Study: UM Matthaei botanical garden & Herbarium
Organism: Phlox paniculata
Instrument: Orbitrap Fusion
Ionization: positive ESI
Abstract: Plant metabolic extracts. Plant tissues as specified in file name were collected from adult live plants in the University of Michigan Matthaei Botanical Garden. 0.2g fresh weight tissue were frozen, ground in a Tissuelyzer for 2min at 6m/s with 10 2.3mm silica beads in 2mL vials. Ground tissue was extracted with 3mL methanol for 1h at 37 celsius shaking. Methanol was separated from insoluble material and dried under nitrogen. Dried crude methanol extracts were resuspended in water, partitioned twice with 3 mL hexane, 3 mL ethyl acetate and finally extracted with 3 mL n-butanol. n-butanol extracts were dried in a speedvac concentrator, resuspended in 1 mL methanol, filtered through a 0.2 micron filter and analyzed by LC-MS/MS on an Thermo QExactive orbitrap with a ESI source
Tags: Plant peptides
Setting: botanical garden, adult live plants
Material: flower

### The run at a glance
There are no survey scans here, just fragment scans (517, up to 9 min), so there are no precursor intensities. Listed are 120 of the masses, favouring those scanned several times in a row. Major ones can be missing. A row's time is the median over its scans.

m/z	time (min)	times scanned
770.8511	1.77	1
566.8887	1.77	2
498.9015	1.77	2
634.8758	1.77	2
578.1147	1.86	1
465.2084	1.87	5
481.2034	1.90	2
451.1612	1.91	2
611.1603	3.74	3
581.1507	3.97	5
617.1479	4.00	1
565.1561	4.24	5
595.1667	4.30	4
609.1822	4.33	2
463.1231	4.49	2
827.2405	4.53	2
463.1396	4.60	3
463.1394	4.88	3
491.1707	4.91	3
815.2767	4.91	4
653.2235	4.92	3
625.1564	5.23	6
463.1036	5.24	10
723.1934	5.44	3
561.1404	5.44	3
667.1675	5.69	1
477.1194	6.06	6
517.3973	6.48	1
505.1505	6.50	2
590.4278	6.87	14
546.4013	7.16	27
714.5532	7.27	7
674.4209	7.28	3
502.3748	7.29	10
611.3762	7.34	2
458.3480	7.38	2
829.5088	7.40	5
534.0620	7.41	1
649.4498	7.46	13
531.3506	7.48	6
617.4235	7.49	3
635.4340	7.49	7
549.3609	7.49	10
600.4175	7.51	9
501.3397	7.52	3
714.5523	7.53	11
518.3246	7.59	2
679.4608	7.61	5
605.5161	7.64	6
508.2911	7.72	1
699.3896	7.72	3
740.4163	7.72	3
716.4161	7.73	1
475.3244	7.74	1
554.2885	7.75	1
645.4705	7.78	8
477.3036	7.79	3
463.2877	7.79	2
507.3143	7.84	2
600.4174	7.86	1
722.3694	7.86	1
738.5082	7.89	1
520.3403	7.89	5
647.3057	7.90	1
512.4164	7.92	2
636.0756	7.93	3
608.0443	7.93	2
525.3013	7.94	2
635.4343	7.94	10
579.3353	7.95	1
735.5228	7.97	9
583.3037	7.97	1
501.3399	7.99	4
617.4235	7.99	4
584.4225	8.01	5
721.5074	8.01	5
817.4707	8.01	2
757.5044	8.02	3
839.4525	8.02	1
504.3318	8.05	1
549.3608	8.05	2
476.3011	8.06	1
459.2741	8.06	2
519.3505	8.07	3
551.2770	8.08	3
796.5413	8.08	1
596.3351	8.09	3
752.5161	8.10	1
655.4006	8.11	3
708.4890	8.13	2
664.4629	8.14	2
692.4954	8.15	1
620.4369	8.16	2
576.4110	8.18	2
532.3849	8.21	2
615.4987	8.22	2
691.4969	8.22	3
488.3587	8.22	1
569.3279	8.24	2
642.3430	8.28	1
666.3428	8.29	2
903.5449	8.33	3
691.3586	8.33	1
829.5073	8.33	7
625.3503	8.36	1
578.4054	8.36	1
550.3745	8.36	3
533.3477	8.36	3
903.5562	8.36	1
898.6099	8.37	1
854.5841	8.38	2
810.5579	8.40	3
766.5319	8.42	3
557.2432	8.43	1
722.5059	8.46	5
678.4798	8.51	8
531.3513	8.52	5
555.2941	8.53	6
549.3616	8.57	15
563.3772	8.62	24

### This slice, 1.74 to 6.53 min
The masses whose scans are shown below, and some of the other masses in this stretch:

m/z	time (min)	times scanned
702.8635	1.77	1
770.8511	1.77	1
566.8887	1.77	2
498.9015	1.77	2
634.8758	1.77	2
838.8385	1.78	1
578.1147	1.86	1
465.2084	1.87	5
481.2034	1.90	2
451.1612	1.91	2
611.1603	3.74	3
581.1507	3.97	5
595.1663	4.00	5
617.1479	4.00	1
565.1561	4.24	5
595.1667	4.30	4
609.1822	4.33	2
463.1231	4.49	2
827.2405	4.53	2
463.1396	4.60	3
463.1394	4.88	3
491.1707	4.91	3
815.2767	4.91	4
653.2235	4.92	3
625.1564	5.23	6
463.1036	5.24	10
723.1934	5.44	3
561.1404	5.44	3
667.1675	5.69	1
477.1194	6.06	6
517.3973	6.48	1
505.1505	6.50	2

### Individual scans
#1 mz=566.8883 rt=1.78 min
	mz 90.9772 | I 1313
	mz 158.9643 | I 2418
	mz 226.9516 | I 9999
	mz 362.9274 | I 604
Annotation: Likely salt cluster ion.

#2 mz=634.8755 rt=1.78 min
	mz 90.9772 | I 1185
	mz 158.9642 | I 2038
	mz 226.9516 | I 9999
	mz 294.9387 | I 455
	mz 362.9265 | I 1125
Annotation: Likely salt cluster ion.

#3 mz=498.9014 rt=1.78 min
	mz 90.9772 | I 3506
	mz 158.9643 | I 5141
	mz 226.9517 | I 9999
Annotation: Likely salt cluster ion.

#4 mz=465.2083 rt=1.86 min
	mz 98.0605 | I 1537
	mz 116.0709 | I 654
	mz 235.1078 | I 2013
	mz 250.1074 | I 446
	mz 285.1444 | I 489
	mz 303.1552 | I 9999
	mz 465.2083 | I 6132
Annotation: Tentatively COC1=C(NC(CCC(N)=O)COC2OC(CO)C(O)C(O)C2O)CC(O)(CO)CC1=O or a related isomer (C19H32N2O11, [M+H]+).
Peak assignments:
  465.2083 = C19H33N2O11+ (precursor)
  303.1552 = C13H23N2O6+
  285.1444 = C13H21N2O5+
  250.1074 = C13H16NO4+
  235.1078 = C12H15N2O3+
  116.0709 = C5H10NO2+
  98.0605 = C5H8NO+
Chance of each structure for C19H32N2O11 [M+H]+:
  COC1=C(NC(CCC(N)=O)COC2OC(CO)C(O)C(O)C2O)CC(O)(CO)CC1=O 0.38
  COC1=C(NC(CCC(N)=O)COC2C(CO)OC(O)C(O)C2O)CC(O)(CO)CC1=O 0.18
  COC1=C(NC(CO)CCC(N)=O)CC(CO)(OC2C(CO)OC(O)C(O)C2O)CC1=O 0.03
  none of these 0.41

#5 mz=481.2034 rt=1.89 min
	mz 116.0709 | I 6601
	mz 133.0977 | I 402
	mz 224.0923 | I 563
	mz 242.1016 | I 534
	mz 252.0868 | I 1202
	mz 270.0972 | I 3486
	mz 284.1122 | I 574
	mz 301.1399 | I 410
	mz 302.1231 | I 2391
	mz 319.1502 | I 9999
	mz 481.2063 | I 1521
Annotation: Ion formula probably C19H33N2O12+.
Peak assignments:
  481.2063 = C19H33N2O12+ (precursor)
  319.1502 = C13H23N2O7+
  302.1231 = C13H20NO7+
  301.1399 = C13H21N2O6+
  284.1122 = C13H18NO6+
  270.0972 = C12H16NO6+
  252.0868 = C12H14NO5+
  242.1016 = C11H16NO5+
  224.0923 = C11H14NO4+
  133.0977 = C5H13N2O2+
  116.0709 = C5H10NO2+

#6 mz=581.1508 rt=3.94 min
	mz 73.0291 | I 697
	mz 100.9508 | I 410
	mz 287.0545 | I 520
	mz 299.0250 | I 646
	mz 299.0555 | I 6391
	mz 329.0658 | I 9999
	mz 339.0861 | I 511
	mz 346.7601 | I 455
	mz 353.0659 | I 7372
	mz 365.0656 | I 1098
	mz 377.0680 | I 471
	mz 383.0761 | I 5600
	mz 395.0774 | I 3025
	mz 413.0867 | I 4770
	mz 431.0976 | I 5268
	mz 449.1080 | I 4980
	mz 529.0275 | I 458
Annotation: Composition C26H29O15+; not identified further. Likely class: Flavonoids.
Peak assignments:
  449.1080 = C21H21O11+
  431.0976 = C21H19O10+
  413.0867 = C21H17O9+
  383.0761 = C20H15O8+
  353.0659 = C19H13O7+
  339.0861 = C19H15O6+
  329.0658 = C17H13O7+
  299.0555 = C16H11O6+
  299.0250 = C8H11O12+
  287.0545 = C15H11O6+
  73.0291 = C3H5O2+

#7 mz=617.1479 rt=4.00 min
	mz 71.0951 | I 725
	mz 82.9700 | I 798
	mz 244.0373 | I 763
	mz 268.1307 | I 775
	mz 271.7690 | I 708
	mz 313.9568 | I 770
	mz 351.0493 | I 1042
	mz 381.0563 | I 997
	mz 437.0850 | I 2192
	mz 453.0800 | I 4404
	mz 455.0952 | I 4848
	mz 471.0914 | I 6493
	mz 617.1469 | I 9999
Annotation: [M+Na]+ of C27H30O15; probably 2''-O-rhamnosylisoorietin, CC1OC(OC2C(c3c(O)cc4oc(-c5ccc(O)c(O)c5)cc(=O)c4c3O)OC(CO)C(O)C2O)C(O)C(O)C1O or a near isomer.
Peak assignments:
  617.1469 = C27H30NaO15+ (precursor)
  471.0914 = C21H20NaO11+
  455.0952 = C21H20NaO10+
  453.0800 = C21H18NaO10+
  437.0850 = C21H18NaO9+
  268.1307 = C14H20O5+•
  244.0373 = C13H8O5+•
Chance of each structure for C27H30O15 [M+Na]+:
  2''-O-rhamnosylisoorietin, CC1OC(OC2C(c3c(O)cc4oc(-c5ccc(O)c(O)c5)cc(=O)c4c3O)OC(CO)C(O)C2O)C(O)C(O)C1O 0.24
  Orientin 2''-O-rhamnoside, CC1OC(OC2C(c3c(O)cc(O)c4c(=O)cc(-c5ccc(O)c(O)c5)oc34)OC(CO)C(O)C2O)C(O)C(O)C1O 0.06
  CC1OC(OC2C(c3c(O)cc(O)c4c(=O)c(O)c(-c5ccc(O)cc5)oc34)OC(CO)C(O)C2O)C(O)C(O)C1O 0.03
  none of these 0.67

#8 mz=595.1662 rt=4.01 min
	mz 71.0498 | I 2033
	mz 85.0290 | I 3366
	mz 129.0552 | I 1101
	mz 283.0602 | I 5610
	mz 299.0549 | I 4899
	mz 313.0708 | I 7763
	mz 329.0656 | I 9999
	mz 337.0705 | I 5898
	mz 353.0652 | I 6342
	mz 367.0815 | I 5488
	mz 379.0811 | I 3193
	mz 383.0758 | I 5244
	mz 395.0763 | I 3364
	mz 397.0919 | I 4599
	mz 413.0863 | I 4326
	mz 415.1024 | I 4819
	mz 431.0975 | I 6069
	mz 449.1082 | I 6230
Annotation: Appears at about the same time as scan 7, and together they fit one molecule, C27H30O15, as [M+Na]+ there and [M+H]+ here. That would make the ion C27H31O15+.
Peak assignments:
  449.1082 = C21H21O11+
  431.0975 = C21H19O10+
  415.1024 = C21H19O9+
  413.0863 = C21H17O9+
  397.0919 = C21H17O8+
  383.0758 = C20H15O8+
  367.0815 = C20H15O7+
  353.0652 = C19H13O7+
  337.0705 = C19H13O6+
  329.0656 = C17H13O7+
  313.0708 = C17H13O6+
  299.0549 = C16H11O6+
  283.0602 = C16H11O5+
  129.0552 = C6H9O3+
  85.0290 = C4H5O2+
  71.0498 = C4H7O+

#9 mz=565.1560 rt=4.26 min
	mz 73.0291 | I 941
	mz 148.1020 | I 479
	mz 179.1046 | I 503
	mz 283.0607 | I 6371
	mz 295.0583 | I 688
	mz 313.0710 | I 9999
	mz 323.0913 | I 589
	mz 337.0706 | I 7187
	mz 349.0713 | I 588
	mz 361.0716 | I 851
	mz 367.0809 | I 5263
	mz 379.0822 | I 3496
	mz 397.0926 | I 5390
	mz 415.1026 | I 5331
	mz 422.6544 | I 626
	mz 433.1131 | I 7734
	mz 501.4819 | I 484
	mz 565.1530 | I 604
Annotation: Likely formula C26H28O14 ([M+H]+, ion C26H29O14+).
Peak assignments:
  565.1530 = C26H29O14+ (precursor)
  433.1131 = C21H21O10+
  415.1026 = C21H19O9+
  397.0926 = C21H17O8+
  367.0809 = C20H15O7+
  337.0706 = C19H13O6+
  323.0913 = C19H15O5+
  313.0710 = C17H13O6+
  283.0607 = C16H11O5+
  73.0291 = C3H5O2+
Chance of each structure for C26H28O14 [M+H]+:
  O=c1cc(-c2ccc(O)cc2)oc2c(C3OC(CO)C(O)C(O)C3OC3OCC(O)C(O)C3O)c(O)cc(O)c12 0.34
  Isovitexin 2''-O-arabinoside, O=c1cc(-c2ccc(O)cc2)oc2cc(O)c(C3OC(CO)C(O)C(O)C3OC3OCC(O)C(O)C3O)c(O)c12 0.13
  none of these 0.53

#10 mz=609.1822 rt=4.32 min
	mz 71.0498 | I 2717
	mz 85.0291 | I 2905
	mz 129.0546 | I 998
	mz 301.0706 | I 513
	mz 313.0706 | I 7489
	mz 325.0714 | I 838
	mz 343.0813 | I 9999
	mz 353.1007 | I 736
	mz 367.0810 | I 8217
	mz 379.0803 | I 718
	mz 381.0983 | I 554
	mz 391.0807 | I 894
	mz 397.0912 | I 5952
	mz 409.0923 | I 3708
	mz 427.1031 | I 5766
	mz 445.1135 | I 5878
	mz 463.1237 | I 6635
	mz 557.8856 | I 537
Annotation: Tentatively COc1cc(-c2cc(=O)c3c(O)c(C4OC(CO)C(O)C(O)C4OC4OC(C)C(O)C(O)C4O)c(O)cc3o2)ccc1O or a related isomer (C28H32O15, [M+H]+). Likely class: Flavonoids.
Peak assignments:
  463.1237 = C22H23O11+
  445.1135 = C22H21O10+
  427.1031 = C22H19O9+
  397.0912 = C21H17O8+
  381.0983 = C21H17O7+
  367.0810 = C20H15O7+
  353.1007 = C20H17O6+
  343.0813 = C18H15O7+
  325.0714 = C18H13O6+
  313.0706 = C17H13O6+
  301.0706 = C16H13O6+
  129.0546 = C6H9O3+
  85.0291 = C4H5O2+
  71.0498 = C4H7O+
Chance of each structure for C28H32O15 [M+H]+:
  COc1cc(-c2cc(=O)c3c(O)c(C4OC(CO)C(O)C(O)C4OC4OC(C)C(O)C(O)C4O)c(O)cc3o2)ccc1O 0.08
  COc1ccc(-c2cc(=O)c3c(O)c(C4OC(CO)C(O)C(O)C4OC4OC(C)C(O)C(O)C4O)c(O)cc3o2)cc1O (in silico) 0.05
  COc1cc2oc(-c3ccc(O)c(O)c3)cc(=O)c2c(O)c1C1OC(CO)C(O)C(O)C1OC1OC(C)C(O)C(O)C1O 0.03
  none of these 0.84

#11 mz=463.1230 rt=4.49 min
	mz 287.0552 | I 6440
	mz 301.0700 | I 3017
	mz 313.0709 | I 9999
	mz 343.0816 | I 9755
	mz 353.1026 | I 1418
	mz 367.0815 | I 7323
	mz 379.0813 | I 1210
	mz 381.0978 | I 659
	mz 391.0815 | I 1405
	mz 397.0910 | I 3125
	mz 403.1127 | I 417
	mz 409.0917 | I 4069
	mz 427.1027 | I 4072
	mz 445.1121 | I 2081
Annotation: Composition C22H23O11+; not identified further. Likely class: Flavonoids.
Peak assignments:
  445.1121 = C22H21O10+
  427.1027 = C22H19O9+
  409.0917 = C22H17O8+
  397.0910 = C21H17O8+
  391.0815 = C22H15O7+
  381.0978 = C21H17O7+
  379.0813 = C21H15O7+
  367.0815 = C20H15O7+
  353.1026 = C20H17O6+
  343.0816 = C18H15O7+
  313.0709 = C17H13O6+
  301.0700 = C16H13O6+
  287.0552 = C15H11O6+

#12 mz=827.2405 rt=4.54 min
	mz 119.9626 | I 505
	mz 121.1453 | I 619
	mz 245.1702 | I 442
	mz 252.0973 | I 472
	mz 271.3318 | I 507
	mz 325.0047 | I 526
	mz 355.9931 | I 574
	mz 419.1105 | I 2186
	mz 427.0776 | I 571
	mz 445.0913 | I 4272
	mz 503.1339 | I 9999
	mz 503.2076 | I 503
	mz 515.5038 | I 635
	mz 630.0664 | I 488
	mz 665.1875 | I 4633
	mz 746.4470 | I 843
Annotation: Losses from the precursor: C6H10O5 to 665.1875, C12H20O10 to 503.1339. Formula: undetermined. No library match.

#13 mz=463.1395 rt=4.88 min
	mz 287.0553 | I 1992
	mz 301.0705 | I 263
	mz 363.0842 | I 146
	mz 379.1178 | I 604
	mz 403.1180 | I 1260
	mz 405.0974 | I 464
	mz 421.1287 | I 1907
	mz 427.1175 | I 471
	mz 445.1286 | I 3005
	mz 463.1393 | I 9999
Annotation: Likely formula C26H22O8 ([M+H]+, ion C26H23O8+).
Peak assignments:
  463.1393 = C26H23O8+ (precursor)
  445.1286 = C26H21O7+
  427.1175 = C26H19O6+
  421.1287 = C24H21O7+
  405.0974 = C23H17O7+
  403.1180 = C24H19O6+
  379.1178 = C22H19O6+
  301.0705 = C16H13O6+
  287.0553 = C15H11O6+
Chance of each structure for C26H22O8 [M+H]+:
  CC(=O)c1c(C)c(-c2c(C)c(C(C)=O)c(O)c3c(O)cc(O)cc23)c2cc(O)cc(O)c2c1O 0.10
  none of these 0.90

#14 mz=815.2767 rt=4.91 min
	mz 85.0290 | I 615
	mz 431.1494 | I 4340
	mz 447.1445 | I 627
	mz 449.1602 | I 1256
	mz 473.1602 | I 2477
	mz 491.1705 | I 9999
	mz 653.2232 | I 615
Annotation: Ion formula probably C38H48NaO18+. A better scan would help confirm this.
Peak assignments:
  473.1602 = C28H25O7+
  449.1602 = C26H25O7+
  447.1445 = C26H23O7+
  431.1494 = C26H23O6+
  85.0290 = C4H5O2+

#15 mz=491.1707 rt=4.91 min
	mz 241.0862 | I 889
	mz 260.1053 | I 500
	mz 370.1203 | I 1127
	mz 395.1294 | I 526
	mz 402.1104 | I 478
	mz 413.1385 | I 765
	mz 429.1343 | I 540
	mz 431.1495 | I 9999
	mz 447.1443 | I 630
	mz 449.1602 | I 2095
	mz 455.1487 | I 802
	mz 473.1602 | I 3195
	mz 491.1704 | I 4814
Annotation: Likely formula C28H26O8 ([M+H]+, ion C28H27O8+).
Peak assignments:
  491.1704 = C28H27O8+ (precursor)
  473.1602 = C28H25O7+
  455.1487 = C28H23O6+
  449.1602 = C26H25O7+
  447.1443 = C26H23O7+
  431.1495 = C26H23O6+
  429.1343 = C26H21O6+
  413.1385 = C26H21O5+
  395.1294 = C26H19O4+
  370.1203 = C24H18O4+•
  241.0862 = C15H13O3+

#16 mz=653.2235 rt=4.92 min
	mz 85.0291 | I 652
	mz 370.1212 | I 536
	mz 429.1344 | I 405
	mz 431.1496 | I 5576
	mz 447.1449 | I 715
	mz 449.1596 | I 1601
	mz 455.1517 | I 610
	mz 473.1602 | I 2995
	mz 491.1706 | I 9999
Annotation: Losses from the precursor: C6H10O5 to 491.1706, C6H12O6 to 473.1602. Ranked ion formulas (unconfirmed): C34H37O13+ 0.61. If right, neutral C34H36O13, [M+H]+. Under C34H37O13+: assigned ions: 491.1706 C28H27O8+, 473.1602 C28H25O7+, 455.1517 C28H23O6+, 449.1596 C26H25O7+, 447.1449 C26H23O7+, 431.1496 C26H23O6+, 429.1344 C26H21O6+, 85.0291 C4H5O2+. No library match.

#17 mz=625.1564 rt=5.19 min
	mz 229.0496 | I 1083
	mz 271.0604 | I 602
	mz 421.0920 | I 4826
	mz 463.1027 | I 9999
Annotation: Ion formula probably C31H29O14+.
Peak assignments:
  463.1027 = C25H19O9+
  421.0920 = C23H17O8+
  271.0604 = C15H11O5+
  229.0496 = C13H9O4+

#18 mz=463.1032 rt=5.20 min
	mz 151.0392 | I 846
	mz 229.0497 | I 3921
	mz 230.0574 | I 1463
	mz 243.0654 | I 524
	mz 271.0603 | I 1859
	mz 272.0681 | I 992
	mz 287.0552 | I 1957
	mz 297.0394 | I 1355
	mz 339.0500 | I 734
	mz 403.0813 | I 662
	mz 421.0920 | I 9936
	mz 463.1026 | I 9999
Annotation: Losses from the precursor: C2H2O to 421.0920. Ranked ion formulas (unconfirmed): C25H19O9+ 0.80; C20H24NaO9S+ 0.12. Under C25H19O9+: fragment formulas: 421.0920 C23H17O8+, 403.0813 C23H15O7+, 339.0500 C18H11O7+, 297.0394 C16H9O6+, 287.0552 C15H11O6+, 271.0603 C15H11O5+, 243.0654 C14H11O4+, 229.0497 C13H9O4+, 151.0392 C8H7O3+. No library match.

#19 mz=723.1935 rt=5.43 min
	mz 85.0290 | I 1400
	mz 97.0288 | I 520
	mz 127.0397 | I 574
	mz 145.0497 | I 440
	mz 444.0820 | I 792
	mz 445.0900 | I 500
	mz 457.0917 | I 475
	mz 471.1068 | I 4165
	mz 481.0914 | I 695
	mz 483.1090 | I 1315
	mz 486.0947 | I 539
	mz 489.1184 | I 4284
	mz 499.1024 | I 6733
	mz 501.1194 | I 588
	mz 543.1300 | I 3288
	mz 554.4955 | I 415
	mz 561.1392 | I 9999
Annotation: Ion formula probably C36H35O16+.
Peak assignments:
  561.1392 = C30H25O11+
  543.1300 = C30H23O10+
  501.1194 = C28H21O9+
  499.1024 = C28H19O9+
  489.1184 = C27H21O9+
  483.1090 = C28H19O8+
  481.0914 = C28H17O8+
  471.1068 = C27H19O8+
  457.0917 = C26H17O8+
  445.0900 = C25H17O8+
  145.0497 = C6H9O4+
  127.0397 = C6H7O3+
  97.0288 = C5H5O2+
  85.0290 = C4H5O2+

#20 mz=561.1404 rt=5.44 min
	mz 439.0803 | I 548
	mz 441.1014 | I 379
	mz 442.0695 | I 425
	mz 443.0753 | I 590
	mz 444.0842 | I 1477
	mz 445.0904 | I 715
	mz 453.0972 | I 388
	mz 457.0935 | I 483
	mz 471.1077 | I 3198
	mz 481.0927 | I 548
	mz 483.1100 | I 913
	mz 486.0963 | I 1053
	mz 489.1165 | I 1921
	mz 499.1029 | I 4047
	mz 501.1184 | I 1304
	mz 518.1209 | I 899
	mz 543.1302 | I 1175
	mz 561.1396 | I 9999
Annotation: Likely formula C30H24O11 ([M+H]+, ion C30H25O11+).
Peak assignments:
  561.1396 = C30H25O11+ (precursor)
  543.1302 = C30H23O10+
  518.1209 = C28H22O10+•
  501.1184 = C28H21O9+
  499.1029 = C28H19O9+
  489.1165 = C27H21O9+
  486.0963 = C27H18O9+•
  483.1100 = C28H19O8+
  481.0927 = C28H17O8+
  471.1077 = C27H19O8+
  457.0935 = C26H17O8+
  453.0972 = C27H17O7+
  444.0842 = C25H16O8+•
  443.0753 = C25H15O8+
  442.0695 = C25H14O8+•
  439.0803 = C26H15O7+

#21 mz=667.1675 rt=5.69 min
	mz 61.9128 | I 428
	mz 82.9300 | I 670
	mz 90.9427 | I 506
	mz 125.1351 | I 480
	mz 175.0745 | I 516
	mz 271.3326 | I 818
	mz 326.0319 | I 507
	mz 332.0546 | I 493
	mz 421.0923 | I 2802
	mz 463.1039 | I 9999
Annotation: Ranked ion formulas (unconfirmed): C33H31O15+ 0.35. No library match.

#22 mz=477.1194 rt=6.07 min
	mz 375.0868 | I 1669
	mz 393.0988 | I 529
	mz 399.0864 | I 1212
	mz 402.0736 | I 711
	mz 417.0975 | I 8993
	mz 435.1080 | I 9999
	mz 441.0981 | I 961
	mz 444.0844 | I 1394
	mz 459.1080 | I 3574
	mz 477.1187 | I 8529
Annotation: Likely formula C26H20O9 ([M+H]+, ion C26H21O9+).
Peak assignments:
  477.1187 = C26H21O9+ (precursor)
  459.1080 = C26H19O8+
  444.0844 = C25H16O8+•
  441.0981 = C26H17O7+
  435.1080 = C24H19O8+
  417.0975 = C24H17O7+
  399.0864 = C24H15O6+
  393.0988 = C22H17O7+
  375.0868 = C22H15O6+

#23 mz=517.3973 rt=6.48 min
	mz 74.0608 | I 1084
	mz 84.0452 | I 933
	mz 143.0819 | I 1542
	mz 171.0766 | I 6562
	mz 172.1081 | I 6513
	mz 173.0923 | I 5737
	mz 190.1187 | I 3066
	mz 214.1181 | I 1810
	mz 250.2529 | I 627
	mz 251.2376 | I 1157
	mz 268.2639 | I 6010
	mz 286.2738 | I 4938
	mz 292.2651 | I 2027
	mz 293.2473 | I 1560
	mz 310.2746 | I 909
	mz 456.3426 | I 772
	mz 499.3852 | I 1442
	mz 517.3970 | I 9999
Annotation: Ion formula probably C26H53N4O6+.
Peak assignments:
  517.3970 = C26H53N4O6+ (precursor)
  499.3852 = C26H51N4O5+
  456.3426 = C24H46N3O5+
  310.2746 = C19H36NO2+
  293.2473 = C19H33O2+
  292.2651 = C19H34NO+
  286.2738 = C17H36NO2+
  268.2639 = C17H34NO+
  251.2376 = C17H31O+
  250.2529 = C17H32N+
  214.1181 = C9H16N3O3+
  190.1187 = C7H16N3O3+
  173.0923 = C7H13N2O3+
  172.1081 = C7H14N3O2+
  171.0766 = C7H11N2O3+
  143.0819 = C6H11N2O2+
  84.0452 = C4H6NO+
  74.0608 = C3H8NO+

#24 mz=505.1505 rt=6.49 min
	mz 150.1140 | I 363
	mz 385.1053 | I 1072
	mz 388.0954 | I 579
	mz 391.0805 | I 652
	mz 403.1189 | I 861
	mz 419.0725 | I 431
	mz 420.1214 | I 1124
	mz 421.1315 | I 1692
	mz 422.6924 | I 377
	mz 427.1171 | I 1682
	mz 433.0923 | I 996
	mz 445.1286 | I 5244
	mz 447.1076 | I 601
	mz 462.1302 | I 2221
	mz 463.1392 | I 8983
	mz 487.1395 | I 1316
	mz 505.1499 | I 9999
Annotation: Ion formula probably C28H25O9+.
Peak assignments:
  505.1499 = C28H25O9+ (precursor)
  487.1395 = C28H23O8+
  463.1392 = C26H23O8+
  462.1302 = C26H22O8+•
  447.1076 = C25H19O8+
  445.1286 = C26H21O7+
  433.0923 = C24H17O8+
  427.1171 = C26H19O6+
  420.1214 = C24H20O7+•
  403.1189 = C24H19O6+
  391.0805 = C22H15O7+

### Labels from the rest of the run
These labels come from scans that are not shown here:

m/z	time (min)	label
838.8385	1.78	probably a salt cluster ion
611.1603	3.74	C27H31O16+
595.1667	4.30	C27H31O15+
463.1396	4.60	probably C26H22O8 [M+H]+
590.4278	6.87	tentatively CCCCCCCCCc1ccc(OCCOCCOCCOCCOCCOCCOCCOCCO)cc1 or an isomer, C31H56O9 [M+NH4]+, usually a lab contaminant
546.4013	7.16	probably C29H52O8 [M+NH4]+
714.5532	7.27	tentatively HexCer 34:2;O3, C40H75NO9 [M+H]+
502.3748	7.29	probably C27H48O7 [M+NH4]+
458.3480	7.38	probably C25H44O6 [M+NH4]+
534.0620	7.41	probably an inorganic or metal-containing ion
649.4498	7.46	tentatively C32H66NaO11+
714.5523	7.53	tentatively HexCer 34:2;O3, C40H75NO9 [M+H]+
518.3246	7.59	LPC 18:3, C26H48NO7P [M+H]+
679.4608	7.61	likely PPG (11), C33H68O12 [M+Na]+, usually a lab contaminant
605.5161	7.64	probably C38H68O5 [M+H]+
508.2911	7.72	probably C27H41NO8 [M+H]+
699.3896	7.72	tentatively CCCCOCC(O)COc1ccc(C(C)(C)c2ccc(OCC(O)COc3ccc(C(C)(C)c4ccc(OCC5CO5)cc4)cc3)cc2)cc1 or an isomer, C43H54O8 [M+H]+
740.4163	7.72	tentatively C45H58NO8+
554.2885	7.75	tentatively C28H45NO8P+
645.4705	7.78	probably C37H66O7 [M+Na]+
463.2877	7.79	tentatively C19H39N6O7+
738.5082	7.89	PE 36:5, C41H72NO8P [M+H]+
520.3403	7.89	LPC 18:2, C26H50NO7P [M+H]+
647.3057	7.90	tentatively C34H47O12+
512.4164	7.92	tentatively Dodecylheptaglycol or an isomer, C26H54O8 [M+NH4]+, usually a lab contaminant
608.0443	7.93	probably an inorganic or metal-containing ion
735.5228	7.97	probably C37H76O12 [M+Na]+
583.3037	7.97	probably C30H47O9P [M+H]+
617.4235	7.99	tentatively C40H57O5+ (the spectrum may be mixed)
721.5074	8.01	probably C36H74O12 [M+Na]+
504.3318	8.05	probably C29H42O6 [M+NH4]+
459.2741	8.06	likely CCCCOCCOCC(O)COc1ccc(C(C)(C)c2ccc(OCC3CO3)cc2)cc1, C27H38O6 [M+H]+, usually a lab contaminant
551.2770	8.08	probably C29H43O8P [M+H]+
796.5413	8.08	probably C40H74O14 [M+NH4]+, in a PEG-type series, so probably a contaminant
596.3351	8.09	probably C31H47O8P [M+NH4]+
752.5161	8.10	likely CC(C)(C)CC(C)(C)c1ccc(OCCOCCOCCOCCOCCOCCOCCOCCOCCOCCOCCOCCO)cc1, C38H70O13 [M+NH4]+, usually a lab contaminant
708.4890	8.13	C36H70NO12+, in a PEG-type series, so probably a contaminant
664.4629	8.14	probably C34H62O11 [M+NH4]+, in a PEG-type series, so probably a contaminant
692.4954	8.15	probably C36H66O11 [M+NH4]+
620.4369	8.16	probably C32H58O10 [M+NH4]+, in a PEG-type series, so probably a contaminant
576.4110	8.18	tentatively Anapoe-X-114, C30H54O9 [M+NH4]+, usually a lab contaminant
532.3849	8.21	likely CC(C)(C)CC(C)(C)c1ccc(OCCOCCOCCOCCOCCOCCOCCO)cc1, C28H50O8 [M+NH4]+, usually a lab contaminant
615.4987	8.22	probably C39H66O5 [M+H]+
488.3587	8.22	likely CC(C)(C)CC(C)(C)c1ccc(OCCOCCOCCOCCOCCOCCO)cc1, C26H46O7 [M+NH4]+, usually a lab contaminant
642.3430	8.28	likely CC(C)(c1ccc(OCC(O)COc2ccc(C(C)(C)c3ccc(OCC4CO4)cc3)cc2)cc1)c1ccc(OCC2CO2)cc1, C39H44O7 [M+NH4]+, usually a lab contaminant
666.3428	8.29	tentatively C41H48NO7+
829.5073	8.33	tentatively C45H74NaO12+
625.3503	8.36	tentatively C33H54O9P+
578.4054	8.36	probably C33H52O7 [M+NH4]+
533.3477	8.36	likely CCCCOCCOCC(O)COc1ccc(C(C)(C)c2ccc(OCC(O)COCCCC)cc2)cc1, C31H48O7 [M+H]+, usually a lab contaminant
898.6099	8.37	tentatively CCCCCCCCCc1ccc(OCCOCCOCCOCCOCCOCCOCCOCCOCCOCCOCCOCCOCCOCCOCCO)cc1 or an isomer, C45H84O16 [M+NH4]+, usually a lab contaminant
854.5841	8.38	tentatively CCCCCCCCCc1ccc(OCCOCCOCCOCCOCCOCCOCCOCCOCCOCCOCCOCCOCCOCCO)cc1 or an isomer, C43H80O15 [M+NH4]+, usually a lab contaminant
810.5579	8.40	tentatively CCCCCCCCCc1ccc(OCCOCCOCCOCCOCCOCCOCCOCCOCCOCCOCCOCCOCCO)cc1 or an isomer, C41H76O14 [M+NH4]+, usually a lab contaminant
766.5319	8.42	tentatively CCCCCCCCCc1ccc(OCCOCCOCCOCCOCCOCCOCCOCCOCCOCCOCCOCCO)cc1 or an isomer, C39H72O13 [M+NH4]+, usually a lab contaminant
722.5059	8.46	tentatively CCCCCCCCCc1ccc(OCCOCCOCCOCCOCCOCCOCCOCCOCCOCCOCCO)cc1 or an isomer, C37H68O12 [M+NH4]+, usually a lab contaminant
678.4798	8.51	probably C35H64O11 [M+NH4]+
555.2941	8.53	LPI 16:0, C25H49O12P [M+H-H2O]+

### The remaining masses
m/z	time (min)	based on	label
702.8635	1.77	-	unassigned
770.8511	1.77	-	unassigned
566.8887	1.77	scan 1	probably a salt cluster ion
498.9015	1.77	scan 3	probably a salt cluster ion
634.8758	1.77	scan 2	probably a salt cluster ion
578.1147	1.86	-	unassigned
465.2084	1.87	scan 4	tentatively COC1=C(NC(CCC(N)=O)COC2OC(CO)C(O)C(O)C2O)CC(O)(CO)CC1=O or an isomer, C19H32N2O11 [M+H]+
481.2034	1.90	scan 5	tentatively C19H33N2O12+
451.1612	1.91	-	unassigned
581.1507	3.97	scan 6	C26H29O15+
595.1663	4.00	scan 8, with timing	probably [M+H]+ of the molecule that gives 617.1479 (likely 2''-O-rhamnosylisoorietin or an isomer)
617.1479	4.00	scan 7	likely 2''-O-rhamnosylisoorietin or an isomer, C27H30O15 [M+Na]+
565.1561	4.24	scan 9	probably C26H28O14 [M+H]+
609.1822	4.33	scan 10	tentatively COc1cc(-c2cc(=O)c3c(O)c(C4OC(CO)C(O)C(O)C4OC4OC(C)C(O)C(O)C4O)c(O)cc3o2)ccc1O or an isomer, C28H32O15 [M+H]+
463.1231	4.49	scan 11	C22H23O11+
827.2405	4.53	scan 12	unassigned
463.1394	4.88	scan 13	probably C26H22O8 [M+H]+
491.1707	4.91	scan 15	probably C28H26O8 [M+H]+
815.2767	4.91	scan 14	tentatively C38H48NaO18+
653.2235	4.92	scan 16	unassigned
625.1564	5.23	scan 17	tentatively C31H29O14+
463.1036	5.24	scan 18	unassigned
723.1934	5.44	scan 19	tentatively C36H35O16+
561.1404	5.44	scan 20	probably C30H24O11 [M+H]+
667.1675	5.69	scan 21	unassigned
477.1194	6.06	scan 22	probably C26H20O9 [M+H]+
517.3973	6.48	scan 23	tentatively C26H53N4O6+
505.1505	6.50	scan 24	tentatively C28H25O9+
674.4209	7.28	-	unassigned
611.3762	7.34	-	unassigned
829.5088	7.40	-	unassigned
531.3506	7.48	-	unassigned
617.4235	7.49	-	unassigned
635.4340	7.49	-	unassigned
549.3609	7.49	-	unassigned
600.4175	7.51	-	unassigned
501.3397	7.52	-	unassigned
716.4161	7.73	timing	probably [M+NH4]+ of the molecule that gives 699.3896 (C43H54O8)
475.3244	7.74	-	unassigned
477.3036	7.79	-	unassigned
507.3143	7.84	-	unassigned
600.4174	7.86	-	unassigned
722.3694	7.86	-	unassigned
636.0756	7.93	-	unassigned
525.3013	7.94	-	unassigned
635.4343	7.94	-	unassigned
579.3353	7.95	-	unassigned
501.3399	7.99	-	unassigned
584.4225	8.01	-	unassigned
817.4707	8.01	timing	probably [M+K]+ of the molecule that gives 796.5413 (C40H74O14), in a PEG-type series, so probably a contaminant
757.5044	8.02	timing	probably [M+2Na-H]+ of the molecule that gives 735.5228 (C37H76O12)
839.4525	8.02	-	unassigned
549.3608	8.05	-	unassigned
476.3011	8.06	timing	probably [M+NH4]+ of the molecule that gives 459.2741 (C27H38O6), usually a lab contaminant
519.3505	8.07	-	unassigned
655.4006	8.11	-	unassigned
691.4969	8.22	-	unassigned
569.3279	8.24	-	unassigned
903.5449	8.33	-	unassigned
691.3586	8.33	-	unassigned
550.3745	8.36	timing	probably [M+NH4]+ of the molecule that gives 533.3477 (C31H48O7), usually a lab contaminant
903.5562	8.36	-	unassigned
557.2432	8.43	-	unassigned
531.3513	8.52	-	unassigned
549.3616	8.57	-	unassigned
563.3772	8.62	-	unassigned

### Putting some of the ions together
- At 4.00 min, 2 masses probably come from one molecule, likely 2''-O-rhamnosylisoorietin or an isomer (C27H30O15): 617.1479 [M+Na]+ and 595.1663 [M+H]+.
- At 7.72 min, 2 masses probably come from one molecule, tentatively CCCCOCC(O)COc1ccc(C(C)(C)c2ccc(OCC(O)COc3ccc(C(C)(C)c4ccc(OCC5CO5)cc4)cc3)cc2)cc1 or an isomer (C43H54O8): 699.3896 [M+H]+ and 716.4161 [M+NH4]+.
- At 7.97 min, 2 masses probably come from one molecule, C37H76O12: 735.5228 [M+Na]+ and 757.5044 [M+2Na-H]+.
- At 8.06 min, 2 masses probably come from one molecule, likely CCCCOCCOCC(O)COc1ccc(C(C)(C)c2ccc(OCC3CO3)cc2)cc1 (C27H38O6), usually a lab contaminant: 459.2741 [M+H]+ and 476.3011 [M+NH4]+.
- At 8.08 min, 2 masses probably come from one molecule, C40H74O14, in a PEG-type series, so probably a contaminant: 796.5413 [M+NH4]+ and 817.4707 [M+K]+.
- At 8.36 min, 2 masses probably come from one molecule, likely CCCCOCCOCC(O)COc1ccc(C(C)(C)c2ccc(OCC(O)COCCCC)cc2)cc1 (C31H48O7), usually a lab contaminant: 533.3477 [M+H]+ and 550.3745 [M+NH4]+.